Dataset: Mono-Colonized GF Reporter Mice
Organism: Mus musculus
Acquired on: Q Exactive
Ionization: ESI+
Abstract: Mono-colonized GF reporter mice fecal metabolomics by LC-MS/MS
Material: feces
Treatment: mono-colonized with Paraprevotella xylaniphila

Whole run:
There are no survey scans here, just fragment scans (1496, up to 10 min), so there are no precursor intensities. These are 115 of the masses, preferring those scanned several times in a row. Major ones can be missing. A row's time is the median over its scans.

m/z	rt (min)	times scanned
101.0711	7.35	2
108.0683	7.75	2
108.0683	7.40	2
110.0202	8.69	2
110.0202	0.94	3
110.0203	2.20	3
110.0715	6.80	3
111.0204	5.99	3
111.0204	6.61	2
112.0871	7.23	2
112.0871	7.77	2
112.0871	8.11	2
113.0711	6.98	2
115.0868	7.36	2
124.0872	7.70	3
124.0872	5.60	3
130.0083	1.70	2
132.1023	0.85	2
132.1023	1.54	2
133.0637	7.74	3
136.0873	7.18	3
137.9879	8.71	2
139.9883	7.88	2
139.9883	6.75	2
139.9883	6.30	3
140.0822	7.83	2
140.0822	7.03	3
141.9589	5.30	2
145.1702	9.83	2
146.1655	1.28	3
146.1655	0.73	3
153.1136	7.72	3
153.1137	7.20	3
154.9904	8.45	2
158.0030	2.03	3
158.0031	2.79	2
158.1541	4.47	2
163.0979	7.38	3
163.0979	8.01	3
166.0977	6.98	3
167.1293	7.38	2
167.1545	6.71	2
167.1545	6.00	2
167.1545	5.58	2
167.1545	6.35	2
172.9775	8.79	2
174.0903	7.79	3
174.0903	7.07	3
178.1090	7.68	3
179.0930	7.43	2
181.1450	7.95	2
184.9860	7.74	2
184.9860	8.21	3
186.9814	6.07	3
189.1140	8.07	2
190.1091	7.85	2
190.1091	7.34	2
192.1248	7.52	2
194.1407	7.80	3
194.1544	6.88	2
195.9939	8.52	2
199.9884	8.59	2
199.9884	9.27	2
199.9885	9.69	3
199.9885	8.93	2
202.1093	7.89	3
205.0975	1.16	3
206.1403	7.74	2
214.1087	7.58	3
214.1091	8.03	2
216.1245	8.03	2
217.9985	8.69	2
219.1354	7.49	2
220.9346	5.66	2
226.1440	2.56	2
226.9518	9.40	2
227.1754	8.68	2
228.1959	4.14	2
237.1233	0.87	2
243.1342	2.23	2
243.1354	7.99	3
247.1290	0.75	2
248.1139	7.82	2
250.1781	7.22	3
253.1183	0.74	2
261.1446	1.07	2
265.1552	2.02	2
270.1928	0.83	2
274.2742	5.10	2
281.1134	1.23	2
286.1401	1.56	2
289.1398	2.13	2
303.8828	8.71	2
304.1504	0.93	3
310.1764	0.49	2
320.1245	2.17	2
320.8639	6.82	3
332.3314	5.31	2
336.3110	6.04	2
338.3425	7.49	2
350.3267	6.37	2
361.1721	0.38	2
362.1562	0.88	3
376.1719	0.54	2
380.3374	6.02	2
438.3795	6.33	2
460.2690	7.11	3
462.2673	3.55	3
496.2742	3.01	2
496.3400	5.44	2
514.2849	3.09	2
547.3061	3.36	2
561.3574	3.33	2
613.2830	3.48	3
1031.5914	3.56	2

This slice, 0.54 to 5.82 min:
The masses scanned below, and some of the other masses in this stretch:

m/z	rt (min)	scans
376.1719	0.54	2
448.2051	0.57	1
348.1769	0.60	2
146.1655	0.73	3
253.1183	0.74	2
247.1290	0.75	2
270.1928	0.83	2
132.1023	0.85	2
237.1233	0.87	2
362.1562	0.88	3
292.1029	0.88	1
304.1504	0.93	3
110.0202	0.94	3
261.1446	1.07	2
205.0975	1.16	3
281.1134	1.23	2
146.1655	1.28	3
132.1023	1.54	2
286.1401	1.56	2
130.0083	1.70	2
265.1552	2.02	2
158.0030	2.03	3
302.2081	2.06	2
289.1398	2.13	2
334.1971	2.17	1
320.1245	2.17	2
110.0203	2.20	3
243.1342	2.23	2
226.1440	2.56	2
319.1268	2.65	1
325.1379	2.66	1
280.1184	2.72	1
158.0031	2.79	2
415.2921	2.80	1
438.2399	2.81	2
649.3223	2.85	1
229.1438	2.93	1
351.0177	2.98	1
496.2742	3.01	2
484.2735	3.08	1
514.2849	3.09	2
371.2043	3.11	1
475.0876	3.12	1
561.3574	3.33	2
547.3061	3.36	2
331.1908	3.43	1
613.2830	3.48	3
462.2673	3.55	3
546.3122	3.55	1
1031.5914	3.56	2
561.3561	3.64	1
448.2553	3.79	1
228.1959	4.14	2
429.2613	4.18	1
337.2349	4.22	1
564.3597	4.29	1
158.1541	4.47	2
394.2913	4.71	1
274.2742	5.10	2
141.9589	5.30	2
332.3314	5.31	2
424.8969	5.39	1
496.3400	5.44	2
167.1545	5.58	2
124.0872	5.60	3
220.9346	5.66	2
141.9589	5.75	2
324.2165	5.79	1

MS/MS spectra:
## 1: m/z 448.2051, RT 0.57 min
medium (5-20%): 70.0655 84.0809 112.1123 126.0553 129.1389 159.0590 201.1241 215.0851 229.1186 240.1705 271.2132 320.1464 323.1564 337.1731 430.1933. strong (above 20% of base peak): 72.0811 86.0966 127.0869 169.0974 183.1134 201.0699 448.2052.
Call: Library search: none. No confident formula. Low-mass fragments fit 169.0974 C8H13N2O2+, 129.1389 C7H17N2+, 127.0869 C6H11N2O+, 126.0553 C6H8NO2+, 112.1123 C7H14N+, 86.0966 C5H12N+, 84.0809 C5H10N+, 72.0811 C4H10N+, 70.0655 C4H8N+.

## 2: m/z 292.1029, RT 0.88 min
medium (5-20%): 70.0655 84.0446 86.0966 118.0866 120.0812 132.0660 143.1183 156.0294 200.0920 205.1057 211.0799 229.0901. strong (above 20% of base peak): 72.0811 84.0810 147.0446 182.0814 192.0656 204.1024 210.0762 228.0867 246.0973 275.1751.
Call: Ion C11H18NO8+, likely [M+H]+ of C11H17NO8; structure open. Confidence 0.97. Class: Carboxylic acids and derivatives.
Fragment ions:
246.0973 C10H16NO6+
228.0867 C10H14NO5+
210.0762 C10H12NO4+
200.0920 C9H14NO4+
192.0656 C10H10NO3+
182.0814 C9H12NO3+
156.0294 C6H6NO4+
147.0446 C9H7O2+
132.0660 C5H10NO3+
120.0812 C8H10N+
118.0866 C5H12NO2+
86.0966 C5H12N+
84.0810 C5H10N+
84.0446 C4H6NO+
72.0811 C4H10N+
70.0655 C4H8N+

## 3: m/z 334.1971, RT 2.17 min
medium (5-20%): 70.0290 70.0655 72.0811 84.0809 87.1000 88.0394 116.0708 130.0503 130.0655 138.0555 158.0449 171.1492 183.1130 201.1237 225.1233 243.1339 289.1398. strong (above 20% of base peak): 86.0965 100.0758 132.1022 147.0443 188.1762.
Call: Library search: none. No confident formula. Losses from the precursor: C2H7N to 289.1398. Low-mass fragments fit 171.1492 C9H19N2O+, 158.0449 C6H8NO4+, 132.1022 C6H14NO2+, 130.0655 C9H8N+, 130.0503 C5H8NO3+, 116.0708 C5H10NO2+, 100.0758 C5H10NO+, 88.0394 C3H6NO2+, 86.0965 C5H12N+, 84.0809 C5H10N+, 72.0811 C4H10N+, 70.0655 C4H8N+, 70.0290 C3H4NO+.

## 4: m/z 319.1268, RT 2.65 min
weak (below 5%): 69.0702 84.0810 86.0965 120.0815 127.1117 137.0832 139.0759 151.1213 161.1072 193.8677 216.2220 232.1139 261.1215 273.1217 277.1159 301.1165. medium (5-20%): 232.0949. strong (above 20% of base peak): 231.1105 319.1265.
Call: Ion C14H20N2NaO5+, likely [M+Na]+ of C14H20N2O5; structure open. Confidence 0.92. Class: Carboxylic acids and derivatives.
Fragment ions:
319.1265 C14H20N2NaO5+ precursor
301.1165 C14H18N2NaO4+
277.1159 C12H18N2NaO4+
261.1215 C12H18N2NaO3+
232.0949 C11H15NNaO3+
231.1105 C11H16N2NaO2+
86.0965 C5H12N+
84.0810 C5H10N+

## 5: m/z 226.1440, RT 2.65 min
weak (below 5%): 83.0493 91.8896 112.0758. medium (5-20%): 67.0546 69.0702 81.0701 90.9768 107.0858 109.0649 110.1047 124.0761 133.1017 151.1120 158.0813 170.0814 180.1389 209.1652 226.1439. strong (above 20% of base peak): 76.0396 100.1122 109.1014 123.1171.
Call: Ion C12H20NO3+, likely [M+H]+ of C12H19NO3; structure open. Confidence 0.76. Class: Carboxylic acids and derivatives.
Fragment ions:
226.1439 C12H20NO3+ precursor
180.1389 C11H18NO+
170.0814 C8H12NO3+
158.0813 C7H12NO3+
151.1120 C10H15O+
133.1017 C10H13+
124.0761 C7H10NO+
123.1171 C9H15+
109.1014 C8H13+
109.0649 C7H9O+
107.0858 C8H11+
100.1122 C6H14N+
83.0493 C5H7O+
81.0701 C6H9+
76.0396 C2H6NO2+
69.0702 C5H9+
67.0546 C5H7+

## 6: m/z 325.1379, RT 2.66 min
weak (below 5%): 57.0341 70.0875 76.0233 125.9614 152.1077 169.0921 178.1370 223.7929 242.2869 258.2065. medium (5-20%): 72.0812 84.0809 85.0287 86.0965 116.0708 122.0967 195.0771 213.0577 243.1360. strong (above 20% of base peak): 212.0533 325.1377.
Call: Best ion formula, uncertain: C13H22N2NaO6+. This ion alone may not settle the call. Confidence 0.73.
Fragment ions:
325.1377 C13H22N2NaO6+ precursor
212.0533 C7H11NNaO5+
195.0771 C9H11N2O3+
122.0967 C8H12N+
116.0708 C5H10NO2+
86.0965 C5H12N+
85.0287 C4H5O2+
84.0809 C5H10N+
72.0812 C4H10N+
57.0341 C3H5O+

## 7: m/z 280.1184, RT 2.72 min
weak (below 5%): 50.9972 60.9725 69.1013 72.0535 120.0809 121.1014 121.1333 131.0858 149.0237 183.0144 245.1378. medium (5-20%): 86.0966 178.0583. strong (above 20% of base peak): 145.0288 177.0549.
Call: Composition C14H18NO5+; not identified further. Confidence 0.96.
Fragment ions:
177.0549 C10H9O3+
145.0288 C9H5O2+
120.0809 C8H10N+
86.0966 C5H12N+

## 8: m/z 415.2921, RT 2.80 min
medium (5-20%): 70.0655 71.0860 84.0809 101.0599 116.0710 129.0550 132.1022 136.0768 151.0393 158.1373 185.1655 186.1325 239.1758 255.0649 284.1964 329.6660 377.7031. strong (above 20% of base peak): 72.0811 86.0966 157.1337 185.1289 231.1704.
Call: Ion C20H39N4O5+, likely [M+H]+ of C20H38N4O5; structure open. Confidence 0.96. Class: Polypeptides.
Fragment ions:
239.1758 C13H23N2O2+
231.1704 C11H23N2O3+
185.1655 C10H21N2O+
185.1289 C9H17N2O2+
157.1337 C8H17N2O+
151.0393 C8H7O3+
136.0768 C8H10NO+
132.1022 C6H14NO2+
129.0550 C6H9O3+
116.0710 C5H10NO2+
101.0599 C5H9O2+
86.0966 C5H12N+
84.0809 C5H10N+
72.0811 C4H10N+
71.0860 C5H11+
70.0655 C4H8N+
Candidates for C20H38N4O5 [M+H]+, with the chance of each:
CCC(C)C(NC(=O)C(NC(=O)C(NC(=O)C(C)N)C(C)CC)C(C)C)C(=O)O (in silico) (7%)
CCC(C)C(NC(=O)C(C)N)C(=O)NC(C(=O)NC(CC(C)C)C(=O)O)C(C)C (in silico) (3%)
none of these (90%)

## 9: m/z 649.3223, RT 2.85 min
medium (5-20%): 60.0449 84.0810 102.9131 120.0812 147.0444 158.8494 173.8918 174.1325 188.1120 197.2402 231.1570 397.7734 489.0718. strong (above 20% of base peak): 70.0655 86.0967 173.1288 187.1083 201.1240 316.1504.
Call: Ion C30H45N6O10+, likely [M+H]+ of C30H44N6O10; structure open. Confidence 0.93. Class: Polypeptides.
Fragment ions:
316.1504 C13H22N3O6+
231.1570 C8H19N6O2+
201.1240 C9H17N2O3+
187.1083 C8H15N2O3+
173.1288 C8H17N2O2+
147.0444 C9H7O2+
120.0812 C8H10N+
86.0967 C5H12N+
84.0810 C5H10N+
70.0655 C4H8N+
60.0449 C2H6NO+
Candidates for C30H44N6O10 [M+H]+, with the chance of each:
CC(C)CC(NC(=O)C(N)CO)C(=O)NC(CC(=O)O)C(=O)NC(Cc1ccccc1)C(=O)N1CCCC1C(=O)NC(C)C(=O)O (in silico) (17%)
none of these (83%)

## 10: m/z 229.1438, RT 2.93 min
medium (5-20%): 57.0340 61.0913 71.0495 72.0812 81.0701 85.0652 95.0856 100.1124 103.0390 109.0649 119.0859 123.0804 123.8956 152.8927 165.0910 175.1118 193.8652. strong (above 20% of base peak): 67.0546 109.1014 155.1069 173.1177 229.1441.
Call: Ion C12H21O4+, likely [M+H]+ of C12H20O4; structure open. A better scan would help confirm this. Confidence 0.86.
Fragment ions:
229.1441 C12H21O4+ precursor
175.1118 C12H15O+
173.1177 C9H17O3+
165.0910 C10H13O2+
155.1069 C9H15O2+
123.0804 C8H11O+
119.0859 C9H11+
109.1014 C8H13+
109.0649 C7H9O+
103.0390 C4H7O3+
95.0856 C7H11+
85.0652 C5H9O+
81.0701 C6H9+
71.0495 C4H7O+
67.0546 C5H7+
57.0340 C3H5O+

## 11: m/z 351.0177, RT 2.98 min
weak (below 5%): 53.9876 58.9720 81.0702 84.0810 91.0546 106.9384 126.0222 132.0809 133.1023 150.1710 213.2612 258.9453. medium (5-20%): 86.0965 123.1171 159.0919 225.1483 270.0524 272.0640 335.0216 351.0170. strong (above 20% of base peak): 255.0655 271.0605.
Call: Composition C15H11O8S+; not identified further. Confidence 0.93.
Fragment ions:
351.0170 C15H11O8S+ precursor
271.0605 C15H11O5+
255.0655 C15H11O4+
91.0546 C7H7+

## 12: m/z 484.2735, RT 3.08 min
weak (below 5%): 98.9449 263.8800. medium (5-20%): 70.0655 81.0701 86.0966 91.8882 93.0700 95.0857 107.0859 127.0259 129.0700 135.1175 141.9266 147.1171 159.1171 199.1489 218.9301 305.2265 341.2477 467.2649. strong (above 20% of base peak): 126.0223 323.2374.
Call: Ion C25H42NO6S+, likely [M+H]+ of C25H41NO6S; structure open. Confidence 0.82. Class: Steroids and steroid derivatives.
Fragment ions:
341.2477 C23H33O2+
323.2374 C23H31O+
305.2265 C23H29+
199.1489 C15H19+
159.1171 C12H15+
147.1171 C11H15+
135.1175 C10H15+
129.0700 C10H9+
126.0223 C2H8NO3S+
107.0859 C8H11+
95.0857 C7H11+
93.0700 C7H9+
86.0966 C5H12N+
81.0701 C6H9+
70.0655 C4H8N+
Candidates for C25H41NO6S [M+H]+, with the chance of each:
CC12CCC3C(C(O)CC4CC(=O)CCC43C)C1CCC2CCCC(=O)NCCS(=O)(=O)O (12%)
CC(CC(=O)NCCS(=O)(=O)O)C1CCC2C3C(O)CC4CC(=O)CCC4(C)C3CCC12C (in silico) (6%)
none of these (82%)

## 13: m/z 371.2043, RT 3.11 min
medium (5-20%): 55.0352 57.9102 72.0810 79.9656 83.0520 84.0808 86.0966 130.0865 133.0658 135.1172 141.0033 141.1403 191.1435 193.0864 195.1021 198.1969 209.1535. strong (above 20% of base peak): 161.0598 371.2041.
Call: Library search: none. No confident formula. Low-mass fragments fit 135.1172 C10H15+, 130.0865 C6H12NO2+, 86.0966 C5H12N+, 84.0808 C5H10N+, 72.0810 C4H10N+.

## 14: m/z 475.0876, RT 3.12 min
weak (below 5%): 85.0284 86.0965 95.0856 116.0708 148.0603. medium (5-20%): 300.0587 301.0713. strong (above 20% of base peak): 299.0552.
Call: Composition C22H19O12+; not identified further. Confidence 0.99.
Fragment ions:
301.0713 C16H13O6+
299.0552 C16H11O6+

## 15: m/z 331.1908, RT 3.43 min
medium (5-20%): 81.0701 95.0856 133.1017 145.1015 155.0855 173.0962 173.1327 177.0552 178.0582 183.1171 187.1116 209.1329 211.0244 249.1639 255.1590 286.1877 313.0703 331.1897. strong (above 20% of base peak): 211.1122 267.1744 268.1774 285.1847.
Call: Composition C20H27O4+; not identified further. Confidence 1.00. Class: Prenol lipids.
Fragment ions:
331.1897 C20H27O4+ precursor
285.1847 C19H25O2+
267.1744 C19H23O+
255.1590 C14H23O4+
249.1639 C19H21+
211.1122 C15H15O+
209.1329 C16H17+
187.1116 C13H15O+
183.1171 C14H15+
177.0552 C10H9O3+
173.1327 C13H17+
173.0962 C12H13O+
155.0855 C12H11+
145.1015 C11H13+
133.1017 C10H13+
95.0856 C7H11+
81.0701 C6H9+

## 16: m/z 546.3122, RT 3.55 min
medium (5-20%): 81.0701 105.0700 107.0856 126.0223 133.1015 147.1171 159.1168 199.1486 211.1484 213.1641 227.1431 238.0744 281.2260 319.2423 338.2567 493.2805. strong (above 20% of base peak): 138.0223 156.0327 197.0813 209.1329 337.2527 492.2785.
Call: [M+H]+ of C27H47NO8S; a weak lead is CC(CCC(=O)NC(CO)CS(=O)(=O)O)C1CCC2C3C(O)CC4CC(O)CCC4(C)C3CC(O)C12C or something close to it. Confidence 0.52. Class: Steroids and steroid derivatives.
Fragment ions:
492.2785 C27H42NO5S+
337.2527 C24H33O+
319.2423 C24H31+
281.2260 C21H29+
238.0744 C8H16NO5S+
227.1431 C16H19O+
213.1641 C16H21+
211.1484 C16H19+
209.1329 C16H17+
199.1486 C15H19+
197.0813 C10H13O4+
159.1168 C12H15+
156.0327 C3H10NO4S+
147.1171 C11H15+
138.0223 C3H8NO3S+
133.1015 C10H13+
126.0223 C2H8NO3S+
107.0856 C8H11+
105.0700 C8H9+
81.0701 C6H9+
Candidates for C27H47NO8S [M+H]+, with the chance of each:
CC(CCC(=O)NC(CO)CS(=O)(=O)O)C1CCC2C3C(O)CC4CC(O)CCC4(C)C3CC(O)C12C (41%)
none of these (59%)

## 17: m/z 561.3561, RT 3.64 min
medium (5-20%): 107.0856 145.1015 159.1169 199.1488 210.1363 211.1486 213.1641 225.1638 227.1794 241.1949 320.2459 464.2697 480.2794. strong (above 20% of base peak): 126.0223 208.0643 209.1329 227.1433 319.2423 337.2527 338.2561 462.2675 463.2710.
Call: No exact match. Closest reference: Taurocholic acid, CC(CCC(=O)NCCS(=O)(=O)O)C1CCC2C3C(O)CC4CC(O)CCC4(C)C3CC(O)C12C ([M+NH4]+ 533.3255), shifted by +28.0313 (+C2H4). Likely C28H49NO7S, observed as [M+NH4]+. Treat the relationship as a lead only.
Fragment ions:
480.2794 C26H42NO5S+
462.2675 C26H40NO4S+
337.2527 C16H37N2O3S+
319.2423 C16H35N2O2S+
241.1949 C18H25+
227.1794 C17H23+
227.1433 C16H19O+
225.1638 C17H21+
213.1641 C16H21+
211.1486 C16H19+
208.0643 C7H14NO4S+
199.1488 C15H19+
159.1169 C12H15+
145.1015 C11H13+
126.0223 C2H8NO3S+
107.0856 C8H11+

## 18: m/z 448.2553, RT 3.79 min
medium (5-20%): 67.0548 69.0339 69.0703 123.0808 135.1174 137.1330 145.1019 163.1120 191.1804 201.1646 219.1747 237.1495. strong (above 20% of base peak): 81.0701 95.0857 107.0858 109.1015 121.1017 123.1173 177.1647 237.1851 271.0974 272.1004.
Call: Ion C21H38NO9+, likely [M+NH4]+ of C21H34O9; structure open. Confidence 0.93.
Fragment ions:
237.1851 C15H25O2+
237.1495 C14H21O3+
219.1747 C15H23O+
201.1646 C15H21+
191.1804 C14H23+
177.1647 C13H21+
163.1120 C11H15O+
145.1019 C11H13+
137.1330 C10H17+
135.1174 C10H15+
123.1173 C9H15+
123.0808 C8H11O+
121.1017 C9H13+
109.1015 C8H13+
107.0858 C8H11+
95.0857 C7H11+
81.0701 C6H9+
69.0703 C5H9+
69.0339 C4H5O+
67.0548 C5H7+

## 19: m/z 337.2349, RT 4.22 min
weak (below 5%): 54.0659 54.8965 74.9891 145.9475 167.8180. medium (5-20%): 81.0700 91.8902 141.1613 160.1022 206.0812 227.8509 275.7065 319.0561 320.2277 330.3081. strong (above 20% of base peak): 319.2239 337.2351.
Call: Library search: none. No confident formula. Losses from the precursor: H2O to 319.2239. Low-mass fragments fit 81.0700 C6H9+.

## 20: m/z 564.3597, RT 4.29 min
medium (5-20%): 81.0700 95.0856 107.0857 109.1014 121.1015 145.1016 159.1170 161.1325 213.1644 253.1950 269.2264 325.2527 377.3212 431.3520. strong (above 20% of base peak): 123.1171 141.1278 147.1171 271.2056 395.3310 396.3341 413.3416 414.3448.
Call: Ion C28H54NO8S+, likely [M+NH4]+ of C28H50O8S; structure open. Confidence 0.86. Class: Steroids and steroid derivatives.
Fragment ions:
271.2056 C19H27O+
269.2264 C20H29+
253.1950 C19H25+
213.1644 C16H21+
161.1325 C12H17+
159.1170 C12H15+
147.1171 C11H15+
145.1016 C11H13+
141.1278 C9H17O+
123.1171 C9H15+
121.1015 C9H13+
109.1014 C8H13+
107.0857 C8H11+
95.0856 C7H11+
81.0700 C6H9+
Candidates for C28H50O8S [M+NH4]+, with the chance of each:
CC(CCC(C)(O)C(C)(C)OS(=O)(=O)O)C1CCC2C3C(O)CC4CC(O)CCC4(C)C3CC(O)C12C (in silico) (13%)
none of these (87%)

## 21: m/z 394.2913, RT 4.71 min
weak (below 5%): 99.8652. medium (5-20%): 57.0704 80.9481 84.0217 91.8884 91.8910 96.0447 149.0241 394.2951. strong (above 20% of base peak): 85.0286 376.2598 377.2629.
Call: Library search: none. No confident formula. Low-mass fragments fit 96.0447 C5H6NO+, 85.0286 C4H5O2+, 57.0704 C4H9+.

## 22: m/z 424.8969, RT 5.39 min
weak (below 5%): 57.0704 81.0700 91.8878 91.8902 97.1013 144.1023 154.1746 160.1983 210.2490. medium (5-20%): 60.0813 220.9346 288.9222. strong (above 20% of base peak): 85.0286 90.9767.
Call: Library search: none. No confident formula. Low-mass fragments fit 85.0286 C4H5O2+, 60.0813 C3H10N+.

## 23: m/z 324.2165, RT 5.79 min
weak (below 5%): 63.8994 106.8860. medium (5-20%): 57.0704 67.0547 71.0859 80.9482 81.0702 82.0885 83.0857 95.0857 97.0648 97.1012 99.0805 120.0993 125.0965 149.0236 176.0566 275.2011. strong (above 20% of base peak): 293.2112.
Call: Best ion formula, uncertain: C18H30NO4+. A better scan would help confirm this.

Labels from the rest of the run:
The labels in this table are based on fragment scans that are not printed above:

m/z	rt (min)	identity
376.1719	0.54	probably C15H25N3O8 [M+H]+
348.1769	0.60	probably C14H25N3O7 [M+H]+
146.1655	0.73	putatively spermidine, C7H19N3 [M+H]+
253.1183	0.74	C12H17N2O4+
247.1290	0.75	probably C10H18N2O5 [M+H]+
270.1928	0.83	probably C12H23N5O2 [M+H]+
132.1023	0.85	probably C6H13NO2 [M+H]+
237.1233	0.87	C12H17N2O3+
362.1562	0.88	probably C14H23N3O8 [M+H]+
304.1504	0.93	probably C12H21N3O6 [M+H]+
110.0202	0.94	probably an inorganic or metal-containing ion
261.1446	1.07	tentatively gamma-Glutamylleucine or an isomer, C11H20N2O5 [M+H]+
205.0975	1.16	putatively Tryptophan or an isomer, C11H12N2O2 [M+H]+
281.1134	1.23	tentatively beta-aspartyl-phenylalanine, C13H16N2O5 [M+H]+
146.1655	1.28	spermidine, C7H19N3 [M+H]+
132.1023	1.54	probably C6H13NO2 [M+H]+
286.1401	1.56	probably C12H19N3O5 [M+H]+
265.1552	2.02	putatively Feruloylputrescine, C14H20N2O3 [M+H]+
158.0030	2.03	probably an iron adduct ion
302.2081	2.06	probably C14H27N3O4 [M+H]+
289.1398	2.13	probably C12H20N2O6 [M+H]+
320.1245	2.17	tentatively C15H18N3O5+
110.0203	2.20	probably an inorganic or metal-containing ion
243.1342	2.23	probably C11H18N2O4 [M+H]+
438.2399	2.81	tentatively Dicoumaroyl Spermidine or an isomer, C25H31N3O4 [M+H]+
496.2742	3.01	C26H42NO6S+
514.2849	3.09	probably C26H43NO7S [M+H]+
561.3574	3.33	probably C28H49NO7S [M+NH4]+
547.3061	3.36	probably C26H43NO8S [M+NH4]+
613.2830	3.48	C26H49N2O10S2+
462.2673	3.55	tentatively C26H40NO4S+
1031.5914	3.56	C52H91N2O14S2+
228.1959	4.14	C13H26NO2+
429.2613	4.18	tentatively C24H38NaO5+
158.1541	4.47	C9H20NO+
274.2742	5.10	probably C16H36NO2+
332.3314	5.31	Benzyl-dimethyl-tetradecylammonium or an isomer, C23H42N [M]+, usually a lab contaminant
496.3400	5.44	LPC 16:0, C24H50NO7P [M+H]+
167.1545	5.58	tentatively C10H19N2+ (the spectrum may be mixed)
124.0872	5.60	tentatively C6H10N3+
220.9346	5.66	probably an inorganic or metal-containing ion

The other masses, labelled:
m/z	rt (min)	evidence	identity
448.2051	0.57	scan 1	not assigned
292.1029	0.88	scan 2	probably C11H17NO8 [M+H]+
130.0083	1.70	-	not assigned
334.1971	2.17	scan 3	not assigned
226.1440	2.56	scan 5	probably C12H19NO3 [M+H]+
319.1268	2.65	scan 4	probably C14H20N2O5 [M+Na]+
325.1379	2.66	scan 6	tentatively C13H22N2NaO6+
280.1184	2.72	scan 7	C14H18NO5+
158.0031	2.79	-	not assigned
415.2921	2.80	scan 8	probably C20H38N4O5 [M+H]+
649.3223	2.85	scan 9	probably C30H44N6O10 [M+H]+
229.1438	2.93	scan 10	probably C12H20O4 [M+H]+
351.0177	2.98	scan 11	C15H11O8S+
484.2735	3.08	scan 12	probably C25H41NO6S [M+H]+
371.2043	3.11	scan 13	not assigned
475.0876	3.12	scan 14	C22H19O12+
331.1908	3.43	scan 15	C20H27O4+
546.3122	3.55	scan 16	tentatively CC(CCC(=O)NC(CO)CS(=O)(=O)O)C1CCC2C3C(O)CC4CC(O)CCC4(C)C3CC(O)C12C or an isomer, C27H47NO8S [M+H]+
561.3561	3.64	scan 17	probably C28H49NO7S [M+NH4]+
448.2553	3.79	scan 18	probably C21H34O9 [M+NH4]+
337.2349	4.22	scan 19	not assigned
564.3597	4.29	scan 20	probably C28H50O8S [M+NH4]+
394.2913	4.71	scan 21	not assigned
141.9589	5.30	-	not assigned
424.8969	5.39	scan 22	not assigned
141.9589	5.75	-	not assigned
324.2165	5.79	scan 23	tentatively C18H30NO4+